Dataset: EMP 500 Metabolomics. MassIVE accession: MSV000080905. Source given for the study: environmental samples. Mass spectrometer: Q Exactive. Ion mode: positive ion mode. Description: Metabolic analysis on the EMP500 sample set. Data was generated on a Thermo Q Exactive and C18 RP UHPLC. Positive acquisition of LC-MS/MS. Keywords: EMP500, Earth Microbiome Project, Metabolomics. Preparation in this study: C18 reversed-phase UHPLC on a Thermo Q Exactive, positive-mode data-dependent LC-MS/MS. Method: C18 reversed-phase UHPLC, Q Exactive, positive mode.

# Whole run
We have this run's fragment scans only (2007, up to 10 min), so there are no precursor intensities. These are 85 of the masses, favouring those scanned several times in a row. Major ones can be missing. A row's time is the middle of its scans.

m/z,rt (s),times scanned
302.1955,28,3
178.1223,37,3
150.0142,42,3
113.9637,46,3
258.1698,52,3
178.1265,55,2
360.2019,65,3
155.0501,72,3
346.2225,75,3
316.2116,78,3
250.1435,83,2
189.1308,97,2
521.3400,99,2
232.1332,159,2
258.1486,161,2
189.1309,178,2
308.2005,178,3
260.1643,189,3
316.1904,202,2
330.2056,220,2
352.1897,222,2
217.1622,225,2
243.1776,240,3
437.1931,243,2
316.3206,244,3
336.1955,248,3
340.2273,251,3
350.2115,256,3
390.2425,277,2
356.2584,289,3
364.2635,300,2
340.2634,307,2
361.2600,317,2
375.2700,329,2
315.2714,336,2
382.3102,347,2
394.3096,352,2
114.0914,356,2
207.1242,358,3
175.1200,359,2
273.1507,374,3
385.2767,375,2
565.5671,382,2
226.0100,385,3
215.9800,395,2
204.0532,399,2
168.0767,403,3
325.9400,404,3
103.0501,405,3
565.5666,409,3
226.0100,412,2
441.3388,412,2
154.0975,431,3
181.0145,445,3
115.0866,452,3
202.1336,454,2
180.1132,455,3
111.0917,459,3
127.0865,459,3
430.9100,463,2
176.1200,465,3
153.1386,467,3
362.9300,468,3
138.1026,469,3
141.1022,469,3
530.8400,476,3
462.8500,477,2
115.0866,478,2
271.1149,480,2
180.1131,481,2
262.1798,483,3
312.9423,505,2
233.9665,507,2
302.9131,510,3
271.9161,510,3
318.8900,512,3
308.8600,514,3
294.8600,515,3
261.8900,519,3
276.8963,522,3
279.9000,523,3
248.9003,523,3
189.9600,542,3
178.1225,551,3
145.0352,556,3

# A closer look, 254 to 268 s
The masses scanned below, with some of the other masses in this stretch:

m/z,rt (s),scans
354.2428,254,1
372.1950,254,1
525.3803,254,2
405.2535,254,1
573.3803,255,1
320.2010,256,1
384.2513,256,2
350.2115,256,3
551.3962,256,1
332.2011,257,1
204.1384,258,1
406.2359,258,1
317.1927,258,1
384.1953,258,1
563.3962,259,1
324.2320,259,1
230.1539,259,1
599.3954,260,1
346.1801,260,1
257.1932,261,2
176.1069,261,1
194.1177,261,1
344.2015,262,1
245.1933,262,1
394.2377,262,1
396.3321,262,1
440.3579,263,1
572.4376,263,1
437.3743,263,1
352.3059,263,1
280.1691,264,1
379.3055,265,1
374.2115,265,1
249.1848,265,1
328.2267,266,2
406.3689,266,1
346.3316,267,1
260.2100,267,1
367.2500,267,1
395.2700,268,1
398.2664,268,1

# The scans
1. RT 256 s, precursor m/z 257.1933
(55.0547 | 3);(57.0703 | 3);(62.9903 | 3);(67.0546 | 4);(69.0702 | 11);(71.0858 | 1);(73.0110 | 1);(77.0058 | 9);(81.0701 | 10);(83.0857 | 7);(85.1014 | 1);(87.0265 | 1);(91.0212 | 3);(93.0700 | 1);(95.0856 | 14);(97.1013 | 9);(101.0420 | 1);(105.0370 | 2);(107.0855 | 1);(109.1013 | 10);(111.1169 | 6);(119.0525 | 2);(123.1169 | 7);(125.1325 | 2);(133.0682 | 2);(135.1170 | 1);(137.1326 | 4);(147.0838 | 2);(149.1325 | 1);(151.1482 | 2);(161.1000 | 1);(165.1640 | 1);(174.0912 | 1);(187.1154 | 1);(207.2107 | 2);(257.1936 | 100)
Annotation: Formula candidates: C15H29OS+, score 0.90. Assuming C15H29OS+: peaks explained: 207.2107 C15H27+, 187.1154 C10H19OS+, 165.1640 C12H21+, 161.1000 C8H17OS+, 151.1482 C11H19+, 149.1325 C11H17+, 147.0838 C7H15OS+, 137.1326 C10H17+, 135.1170 C10H15+, 133.0682 C6H13OS+, 125.1325 C9H17+, 123.1169 C9H15+, 119.0525 C5H11OS+, 111.1169 C8H15+, 109.1013 C8H13+, 107.0855 C8H11+, 105.0370 C4H9OS+, 101.0420 C5H9S+, 97.1013 C7H13+, 95.0856 C7H11+, 93.0700 C7H9+, 91.0212 C3H7OS+, 87.0265 C4H7S+, 85.1014 C6H13+, 83.0857 C6H11+, 81.0701 C6H9+, 77.0058 C2H5OS+, 73.0110 C3H5S+, 71.0858 C5H11+, 69.0702 C5H9+, 67.0546 C5H7+, 62.9903 CH3OS+, 57.0703 C4H9+, 55.0547 C4H7+.

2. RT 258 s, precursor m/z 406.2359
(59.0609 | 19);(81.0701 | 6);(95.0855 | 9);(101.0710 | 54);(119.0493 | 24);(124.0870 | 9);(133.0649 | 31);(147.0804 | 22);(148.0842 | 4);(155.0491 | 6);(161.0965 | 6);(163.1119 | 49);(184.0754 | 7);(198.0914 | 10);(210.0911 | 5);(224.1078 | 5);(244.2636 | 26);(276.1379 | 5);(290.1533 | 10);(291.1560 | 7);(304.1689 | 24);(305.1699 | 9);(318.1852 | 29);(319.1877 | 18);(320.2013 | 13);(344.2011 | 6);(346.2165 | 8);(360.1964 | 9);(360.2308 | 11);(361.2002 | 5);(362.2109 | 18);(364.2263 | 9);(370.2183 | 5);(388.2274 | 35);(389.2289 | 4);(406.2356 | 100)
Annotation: Losses from the precursor: C2H2O to 364.2263, CH2O2 to 360.2308. Small ions: 163.1119 C11H15O+, 124.0870 C6H10N3+, 101.0710 C4H9N2O+, 95.0855 C7H11+, 81.0701 C6H9+, 59.0609 C2H7N2+. Formula candidates: C18H36N3O5S+, score 0.19.

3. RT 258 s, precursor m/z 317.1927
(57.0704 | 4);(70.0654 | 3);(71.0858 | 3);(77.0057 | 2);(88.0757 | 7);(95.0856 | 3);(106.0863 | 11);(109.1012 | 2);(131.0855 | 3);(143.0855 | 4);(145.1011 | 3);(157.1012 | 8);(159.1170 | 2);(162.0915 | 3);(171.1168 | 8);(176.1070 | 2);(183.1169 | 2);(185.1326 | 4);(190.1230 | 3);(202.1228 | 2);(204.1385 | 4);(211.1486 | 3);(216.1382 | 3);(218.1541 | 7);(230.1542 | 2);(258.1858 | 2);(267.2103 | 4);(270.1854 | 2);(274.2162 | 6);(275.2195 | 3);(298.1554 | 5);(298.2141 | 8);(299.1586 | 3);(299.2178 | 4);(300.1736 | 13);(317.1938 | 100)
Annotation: Small ions: 171.1168 C13H15+, 159.1170 C12H15+, 157.1012 C12H13+, 145.1011 C11H13+, 143.0855 C11H11+, 131.0855 C10H11+, 109.1012 C8H13+, 106.0863 C4H12NO2+, 95.0856 C7H11+, 88.0757 C4H10NO+, 71.0858 C5H11+, 70.0654 C4H8N+, 57.0704 C4H9+.

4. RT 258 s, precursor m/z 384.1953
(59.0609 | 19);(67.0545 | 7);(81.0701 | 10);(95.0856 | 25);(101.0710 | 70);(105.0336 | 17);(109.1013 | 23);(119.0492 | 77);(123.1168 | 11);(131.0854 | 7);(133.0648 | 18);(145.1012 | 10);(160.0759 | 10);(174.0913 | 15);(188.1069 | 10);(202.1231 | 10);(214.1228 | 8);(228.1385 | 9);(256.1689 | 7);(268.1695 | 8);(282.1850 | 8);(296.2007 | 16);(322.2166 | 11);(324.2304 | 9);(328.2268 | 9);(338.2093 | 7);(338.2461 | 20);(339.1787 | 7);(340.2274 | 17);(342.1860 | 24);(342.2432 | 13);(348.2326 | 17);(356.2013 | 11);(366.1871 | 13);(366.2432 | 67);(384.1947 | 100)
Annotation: Losses from the precursor: CO to 356.2013, C2H2O to 342.1860. Small ions: 145.1012 C11H13+, 131.0854 C10H11+, 123.1168 C9H15+, 109.1013 C8H13+, 101.0710 C4H9N2O+, 95.0856 C7H11+, 81.0701 C6H9+, 67.0545 C5H7+, 59.0609 C2H7N2+.

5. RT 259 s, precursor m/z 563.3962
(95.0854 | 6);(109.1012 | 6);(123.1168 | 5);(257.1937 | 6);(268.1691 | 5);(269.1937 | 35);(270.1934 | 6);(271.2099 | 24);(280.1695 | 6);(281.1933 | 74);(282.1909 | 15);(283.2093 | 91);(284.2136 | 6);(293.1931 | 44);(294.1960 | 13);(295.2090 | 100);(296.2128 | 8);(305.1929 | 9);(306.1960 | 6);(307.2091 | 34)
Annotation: Small ions: 109.1012 C8H13+, 95.0854 C7H11+.

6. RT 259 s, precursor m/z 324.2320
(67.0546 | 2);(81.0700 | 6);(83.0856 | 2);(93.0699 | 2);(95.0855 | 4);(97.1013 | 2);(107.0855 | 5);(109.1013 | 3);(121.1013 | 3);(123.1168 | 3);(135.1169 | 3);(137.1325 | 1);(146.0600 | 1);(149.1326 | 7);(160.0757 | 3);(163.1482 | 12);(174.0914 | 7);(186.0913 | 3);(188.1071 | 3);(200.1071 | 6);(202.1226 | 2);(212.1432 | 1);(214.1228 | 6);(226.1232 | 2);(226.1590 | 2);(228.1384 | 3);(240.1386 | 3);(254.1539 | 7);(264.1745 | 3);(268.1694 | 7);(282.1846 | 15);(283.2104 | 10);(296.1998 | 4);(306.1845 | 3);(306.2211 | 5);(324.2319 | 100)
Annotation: The ion is C22H30NO+. Confidence 0.95.
Peaks:
67.0546 C5H7+
81.0700 C6H9+
83.0856 C6H11+
93.0699 C7H9+
95.0855 C7H11+
97.1013 C7H13+
107.0855 C8H11+
109.1013 C8H13+
121.1013 C9H13+
123.1168 C9H15+
135.1169 C10H15+
137.1325 C10H17+
146.0600 C9H8NO+
149.1326 C11H17+
160.0757 C10H10NO+
163.1482 C12H19+
174.0914 C11H12NO+
186.0913 C12H12NO+
188.1071 C12H14NO+
200.1071 C13H14NO+
202.1226 C13H16NO+
212.1432 C15H18N+
214.1228 C14H16NO+
226.1232 C15H16NO+
226.1590 C16H20N+
228.1384 C15H18NO+
240.1386 C16H18NO+
254.1539 C17H20NO+
264.1745 C19H22N+
268.1694 C18H22NO+
282.1846 C19H24NO+
296.1998 C20H26NO+
306.2211 C22H28N+
324.2319 C22H30NO+ precursor

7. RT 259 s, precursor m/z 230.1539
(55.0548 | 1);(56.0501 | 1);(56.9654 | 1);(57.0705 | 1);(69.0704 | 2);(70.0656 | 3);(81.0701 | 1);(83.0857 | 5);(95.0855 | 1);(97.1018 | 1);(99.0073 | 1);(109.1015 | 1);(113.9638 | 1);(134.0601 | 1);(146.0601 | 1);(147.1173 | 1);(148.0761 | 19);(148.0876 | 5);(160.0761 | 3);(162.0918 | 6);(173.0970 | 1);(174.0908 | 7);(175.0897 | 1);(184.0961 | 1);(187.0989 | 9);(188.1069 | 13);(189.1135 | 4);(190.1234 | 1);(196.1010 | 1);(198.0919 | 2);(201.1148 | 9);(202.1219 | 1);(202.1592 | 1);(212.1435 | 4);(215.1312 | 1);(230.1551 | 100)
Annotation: The ion is C15H20NO+. Confidence 0.98.
Peaks:
55.0548 C4H7+
56.0501 C3H6N+
57.0705 C4H9+
69.0704 C5H9+
70.0656 C4H8N+
81.0701 C6H9+
83.0857 C6H11+
95.0855 C7H11+
97.1018 C7H13+
109.1015 C8H13+
134.0601 C8H8NO+
146.0601 C9H8NO+
147.1173 C11H15+
148.0761 C9H10NO+
148.0876 C10H12O+•
160.0761 C10H10NO+
162.0918 C10H12NO+
173.0970 C12H13O+
174.0908 C11H12NO+
187.0989 C12H13NO+•
188.1069 C12H14NO+
190.1234 C12H16NO+
201.1148 C13H15NO+•
202.1219 C13H16NO+
202.1592 C14H20N+
212.1435 C15H18N+
230.1551 C15H20NO+ precursor

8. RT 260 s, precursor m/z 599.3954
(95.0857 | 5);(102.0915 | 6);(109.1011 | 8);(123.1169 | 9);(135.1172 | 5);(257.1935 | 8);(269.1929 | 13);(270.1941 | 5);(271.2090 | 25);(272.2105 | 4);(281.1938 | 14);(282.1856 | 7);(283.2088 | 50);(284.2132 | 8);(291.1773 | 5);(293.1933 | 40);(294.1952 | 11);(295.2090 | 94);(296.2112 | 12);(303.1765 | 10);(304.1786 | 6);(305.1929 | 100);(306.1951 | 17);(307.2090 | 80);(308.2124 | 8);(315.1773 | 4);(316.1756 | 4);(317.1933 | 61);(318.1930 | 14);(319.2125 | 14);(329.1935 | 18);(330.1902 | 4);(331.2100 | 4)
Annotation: Small ions: 123.1169 C9H15+, 109.1011 C8H13+, 102.0915 C5H12NO+, 95.0857 C7H11+.

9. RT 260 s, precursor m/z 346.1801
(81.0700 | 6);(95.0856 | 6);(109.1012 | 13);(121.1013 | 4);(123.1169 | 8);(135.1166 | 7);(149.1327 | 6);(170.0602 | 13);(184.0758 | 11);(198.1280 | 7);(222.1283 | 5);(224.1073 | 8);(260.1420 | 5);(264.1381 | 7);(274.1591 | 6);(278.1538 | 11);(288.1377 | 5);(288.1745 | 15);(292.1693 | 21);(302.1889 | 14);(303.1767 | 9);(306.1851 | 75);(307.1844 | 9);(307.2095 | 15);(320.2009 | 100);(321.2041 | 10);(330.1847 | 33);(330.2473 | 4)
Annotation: The ion is C23H24NO2+. This scan alone may not settle the call.

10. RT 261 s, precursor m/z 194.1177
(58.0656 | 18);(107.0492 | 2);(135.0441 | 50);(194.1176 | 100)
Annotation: C11H16NO2+; most likely C11H16NO2 as [M]+. No structure assigned. Confidence 0.88.
Chance of each structure for C11H16NO2 [M]+:
(4-carboxyphenyl)methyl-trimethylazanium, C[N+](C)(C)Cc1ccc(C(=O)O)cc1: 0.57
(3-carboxyphenyl)methyl-trimethylazanium, C[N+](C)(C)Cc1cccc(C(=O)O)c1: 0.06
none of these: 0.37
Peaks:
58.0656 C3H8N+
107.0492 C7H7O+
135.0441 C8H7O2+
194.1176 C11H16NO2+ precursor

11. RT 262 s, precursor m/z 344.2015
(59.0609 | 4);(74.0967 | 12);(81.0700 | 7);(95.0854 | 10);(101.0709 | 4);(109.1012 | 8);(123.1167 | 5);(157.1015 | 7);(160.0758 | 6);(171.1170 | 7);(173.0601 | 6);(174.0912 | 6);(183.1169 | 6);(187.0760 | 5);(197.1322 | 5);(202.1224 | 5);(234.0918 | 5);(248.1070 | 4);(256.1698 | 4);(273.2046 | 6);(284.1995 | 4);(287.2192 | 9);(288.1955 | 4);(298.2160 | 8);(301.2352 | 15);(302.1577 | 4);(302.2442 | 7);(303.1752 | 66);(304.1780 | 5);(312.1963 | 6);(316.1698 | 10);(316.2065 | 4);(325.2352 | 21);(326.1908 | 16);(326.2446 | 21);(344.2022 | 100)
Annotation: Losses from the precursor: H2O to 326.1908, C2H4 to 316.1698. Small ions: 171.1170 C13H15+, 157.1015 C12H13+, 123.1167 C9H15+, 109.1012 C8H13+, 101.0709 C4H9N2O+, 95.0854 C7H11+, 81.0700 C6H9+, 74.0967 C4H12N+, 59.0609 C2H7N2+.

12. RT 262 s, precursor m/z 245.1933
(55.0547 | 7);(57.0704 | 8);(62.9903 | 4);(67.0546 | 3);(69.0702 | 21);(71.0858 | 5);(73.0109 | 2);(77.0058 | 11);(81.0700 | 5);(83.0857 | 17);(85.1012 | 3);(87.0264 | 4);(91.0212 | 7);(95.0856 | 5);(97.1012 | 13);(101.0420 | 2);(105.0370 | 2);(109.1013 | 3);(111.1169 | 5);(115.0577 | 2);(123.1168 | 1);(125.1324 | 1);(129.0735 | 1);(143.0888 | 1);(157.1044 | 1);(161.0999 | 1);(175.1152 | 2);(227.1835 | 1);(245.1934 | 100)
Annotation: C14H29OS+; most likely C14H28OS as [M+H]+. No structure assigned. Confidence 0.80.
Peaks:
55.0547 C4H7+
57.0704 C4H9+
62.9903 CH3OS+
67.0546 C5H7+
69.0702 C5H9+
71.0858 C5H11+
73.0109 C3H5S+
77.0058 C2H5OS+
81.0700 C6H9+
83.0857 C6H11+
85.1012 C6H13+
87.0264 C4H7S+
91.0212 C3H7OS+
95.0856 C7H11+
97.1012 C7H13+
101.0420 C5H9S+
105.0370 C4H9OS+
109.1013 C8H13+
111.1169 C8H15+
115.0577 C6H11S+
123.1168 C9H15+
125.1324 C9H17+
129.0735 C7H13S+
143.0888 C8H15S+
157.1044 C9H17S+
161.0999 C8H17OS+
175.1152 C9H19OS+
227.1835 C14H27S+
245.1934 C14H29OS+ precursor

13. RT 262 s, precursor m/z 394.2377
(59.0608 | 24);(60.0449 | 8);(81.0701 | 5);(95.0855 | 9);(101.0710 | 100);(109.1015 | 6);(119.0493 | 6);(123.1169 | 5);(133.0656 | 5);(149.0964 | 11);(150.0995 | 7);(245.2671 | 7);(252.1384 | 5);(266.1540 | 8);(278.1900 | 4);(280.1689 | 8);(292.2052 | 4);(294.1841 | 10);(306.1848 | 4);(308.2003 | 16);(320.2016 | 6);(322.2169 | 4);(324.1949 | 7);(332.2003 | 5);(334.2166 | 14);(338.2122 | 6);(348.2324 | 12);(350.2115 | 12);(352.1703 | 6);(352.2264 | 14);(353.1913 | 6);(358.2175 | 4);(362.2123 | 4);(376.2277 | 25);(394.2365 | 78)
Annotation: Best ion formula, uncertain: C25H32NO3+. This ion alone may not settle the call.

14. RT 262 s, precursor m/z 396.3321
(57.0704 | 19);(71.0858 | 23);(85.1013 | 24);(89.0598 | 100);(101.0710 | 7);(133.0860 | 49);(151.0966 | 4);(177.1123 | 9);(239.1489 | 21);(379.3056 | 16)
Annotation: [M+NH4]+ of C20H42O6; a weak lead is 2-[2-[2-[2-(2-decoxyethoxy)ethoxy]ethoxy]ethoxy]ethanol, CCCCCCCCCCOCCOCCOCCOCCOCCO or something close to it. Confidence 0.53.
Peaks:
57.0704 C4H9+
71.0858 C5H11+
85.1013 C6H13+
89.0598 C4H9O2+
133.0860 C6H13O3+
151.0966 C6H15O4+
177.1123 C8H17O4+
239.1489 C10H23O6+
379.3056 C20H43O6+

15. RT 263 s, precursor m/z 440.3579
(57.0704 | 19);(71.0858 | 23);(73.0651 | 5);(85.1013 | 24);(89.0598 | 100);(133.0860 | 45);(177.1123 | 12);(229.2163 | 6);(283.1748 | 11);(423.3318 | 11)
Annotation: [M+NH4]+ of C22H46O7; a weak lead is CCCCCCCCCCOCCOCCOCCOCCOCCOCCO or something close to it. Confidence 0.64.
Peaks:
57.0704 C4H9+
71.0858 C5H11+
73.0651 C4H9O+
85.1013 C6H13+
89.0598 C4H9O2+
133.0860 C6H13O3+
177.1123 C8H17O4+
229.2163 C14H29O2+
283.1748 C12H27O7+
423.3318 C22H47O7+

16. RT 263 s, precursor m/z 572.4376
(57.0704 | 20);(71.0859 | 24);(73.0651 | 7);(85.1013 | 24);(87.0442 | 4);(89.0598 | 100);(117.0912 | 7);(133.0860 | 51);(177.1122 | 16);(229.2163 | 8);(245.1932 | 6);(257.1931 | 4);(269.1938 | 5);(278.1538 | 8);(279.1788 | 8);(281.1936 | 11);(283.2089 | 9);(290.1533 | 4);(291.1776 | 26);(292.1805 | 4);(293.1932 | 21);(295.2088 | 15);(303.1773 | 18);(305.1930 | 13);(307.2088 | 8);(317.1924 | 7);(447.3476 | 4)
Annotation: C28H62NO10+; most likely C28H58O10 as [M+NH4]+. No structure assigned. Confidence 0.94.
Chance of each structure for C28H58O10 [M+NH4]+:
CCCCCCCCCCOCCOCCOCCOCCOCCOCCOCCOCCOCCO: 0.53
CC(C)CCCCCCCOCCOCCOCCOCCOCCOCCOCCOCCOCCO: 0.04
none of these: 0.43
Peaks:
57.0704 C4H9+
71.0859 C5H11+
73.0651 C4H9O+
85.1013 C6H13+
87.0442 C4H7O2+
89.0598 C4H9O2+
117.0912 C6H13O2+
133.0860 C6H13O3+
177.1122 C8H17O4+
229.2163 C14H29O2+

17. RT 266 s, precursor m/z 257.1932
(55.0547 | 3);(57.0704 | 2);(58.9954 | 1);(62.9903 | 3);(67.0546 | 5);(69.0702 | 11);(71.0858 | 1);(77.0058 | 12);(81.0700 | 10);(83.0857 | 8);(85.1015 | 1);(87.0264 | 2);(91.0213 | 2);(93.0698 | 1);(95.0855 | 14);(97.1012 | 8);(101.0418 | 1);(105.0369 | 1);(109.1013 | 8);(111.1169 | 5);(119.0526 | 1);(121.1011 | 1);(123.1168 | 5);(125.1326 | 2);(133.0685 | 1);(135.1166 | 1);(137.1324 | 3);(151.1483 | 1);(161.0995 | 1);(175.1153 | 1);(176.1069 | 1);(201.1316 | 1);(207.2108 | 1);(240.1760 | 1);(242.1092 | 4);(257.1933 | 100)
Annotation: Formula candidates: C15H29OS+, score 0.87. Assuming C15H29OS+: fragment formulas: 207.2108 C15H27+, 201.1316 C11H21OS+, 175.1153 C9H19OS+, 161.0995 C8H17OS+, 151.1483 C11H19+, 137.1324 C10H17+, 135.1166 C10H15+, 133.0685 C6H13OS+, 125.1326 C9H17+, 123.1168 C9H15+, 121.1011 C9H13+, 119.0526 C5H11OS+, 111.1169 C8H15+, 109.1013 C8H13+, 105.0369 C4H9OS+, 101.0418 C5H9S+, 97.1012 C7H13+, 95.0855 C7H11+, 93.0698 C7H9+, 91.0213 C3H7OS+, 87.0264 C4H7S+, 85.1015 C6H13+, 83.0857 C6H11+, 81.0700 C6H9+, 77.0058 C2H5OS+, 71.0858 C5H11+, 69.0702 C5H9+, 67.0546 C5H7+, 62.9903 CH3OS+, 58.9954 C2H3S+, 57.0704 C4H9+, 55.0547 C4H7+.

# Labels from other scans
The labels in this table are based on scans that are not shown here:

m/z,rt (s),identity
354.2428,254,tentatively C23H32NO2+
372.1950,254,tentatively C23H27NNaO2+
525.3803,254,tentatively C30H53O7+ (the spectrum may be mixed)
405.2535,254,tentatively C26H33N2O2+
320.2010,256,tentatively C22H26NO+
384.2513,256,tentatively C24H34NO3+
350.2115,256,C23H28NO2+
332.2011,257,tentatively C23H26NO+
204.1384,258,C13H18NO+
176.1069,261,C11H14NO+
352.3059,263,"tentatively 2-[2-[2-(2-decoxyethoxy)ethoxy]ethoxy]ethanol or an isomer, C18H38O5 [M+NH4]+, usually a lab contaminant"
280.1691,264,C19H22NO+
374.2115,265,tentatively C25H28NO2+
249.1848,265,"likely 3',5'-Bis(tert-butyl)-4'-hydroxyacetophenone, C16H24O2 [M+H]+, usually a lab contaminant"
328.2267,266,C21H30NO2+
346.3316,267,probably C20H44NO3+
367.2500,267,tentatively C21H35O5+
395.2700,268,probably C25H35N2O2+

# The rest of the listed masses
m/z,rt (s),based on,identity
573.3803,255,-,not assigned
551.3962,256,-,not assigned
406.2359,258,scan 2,not assigned
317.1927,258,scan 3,not assigned
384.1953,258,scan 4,not assigned
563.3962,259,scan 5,not assigned
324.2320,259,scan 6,C22H30NO+
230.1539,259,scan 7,C15H20NO+
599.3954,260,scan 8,not assigned
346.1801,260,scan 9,probably C23H24NO2+
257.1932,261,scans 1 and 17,not assigned
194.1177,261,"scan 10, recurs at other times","probably C11H16NO2 [M]+ (perhaps background, or a peak's tail)"
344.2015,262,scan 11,not assigned
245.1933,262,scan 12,probably C14H28OS [M+H]+
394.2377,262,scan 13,tentatively C25H32NO3+
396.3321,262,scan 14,"tentatively 2-[2-[2-[2-(2-decoxyethoxy)ethoxy]ethoxy]ethoxy]ethanol or an isomer, C20H42O6 [M+NH4]+, usually a lab contaminant"
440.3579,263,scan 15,"tentatively CCCCCCCCCCOCCOCCOCCOCCOCCOCCO or an isomer, C22H46O7 [M+NH4]+, usually a lab contaminant"
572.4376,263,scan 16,probably C28H58O10 [M+NH4]+
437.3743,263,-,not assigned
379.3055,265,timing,"probably [M+H]+ of the molecule that gives 396.3321 (C20H42O6), usually a lab contaminant"
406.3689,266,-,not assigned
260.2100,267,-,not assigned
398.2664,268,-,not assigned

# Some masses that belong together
- At 262 s, 2 masses probably come from one molecule, tentatively 2-[2-[2-[2-(2-decoxyethoxy)ethoxy]ethoxy]ethoxy]ethanol or an isomer (C20H42O6), usually a lab contaminant: 396.3321 [M+NH4]+ and 379.3055 [M+H]+.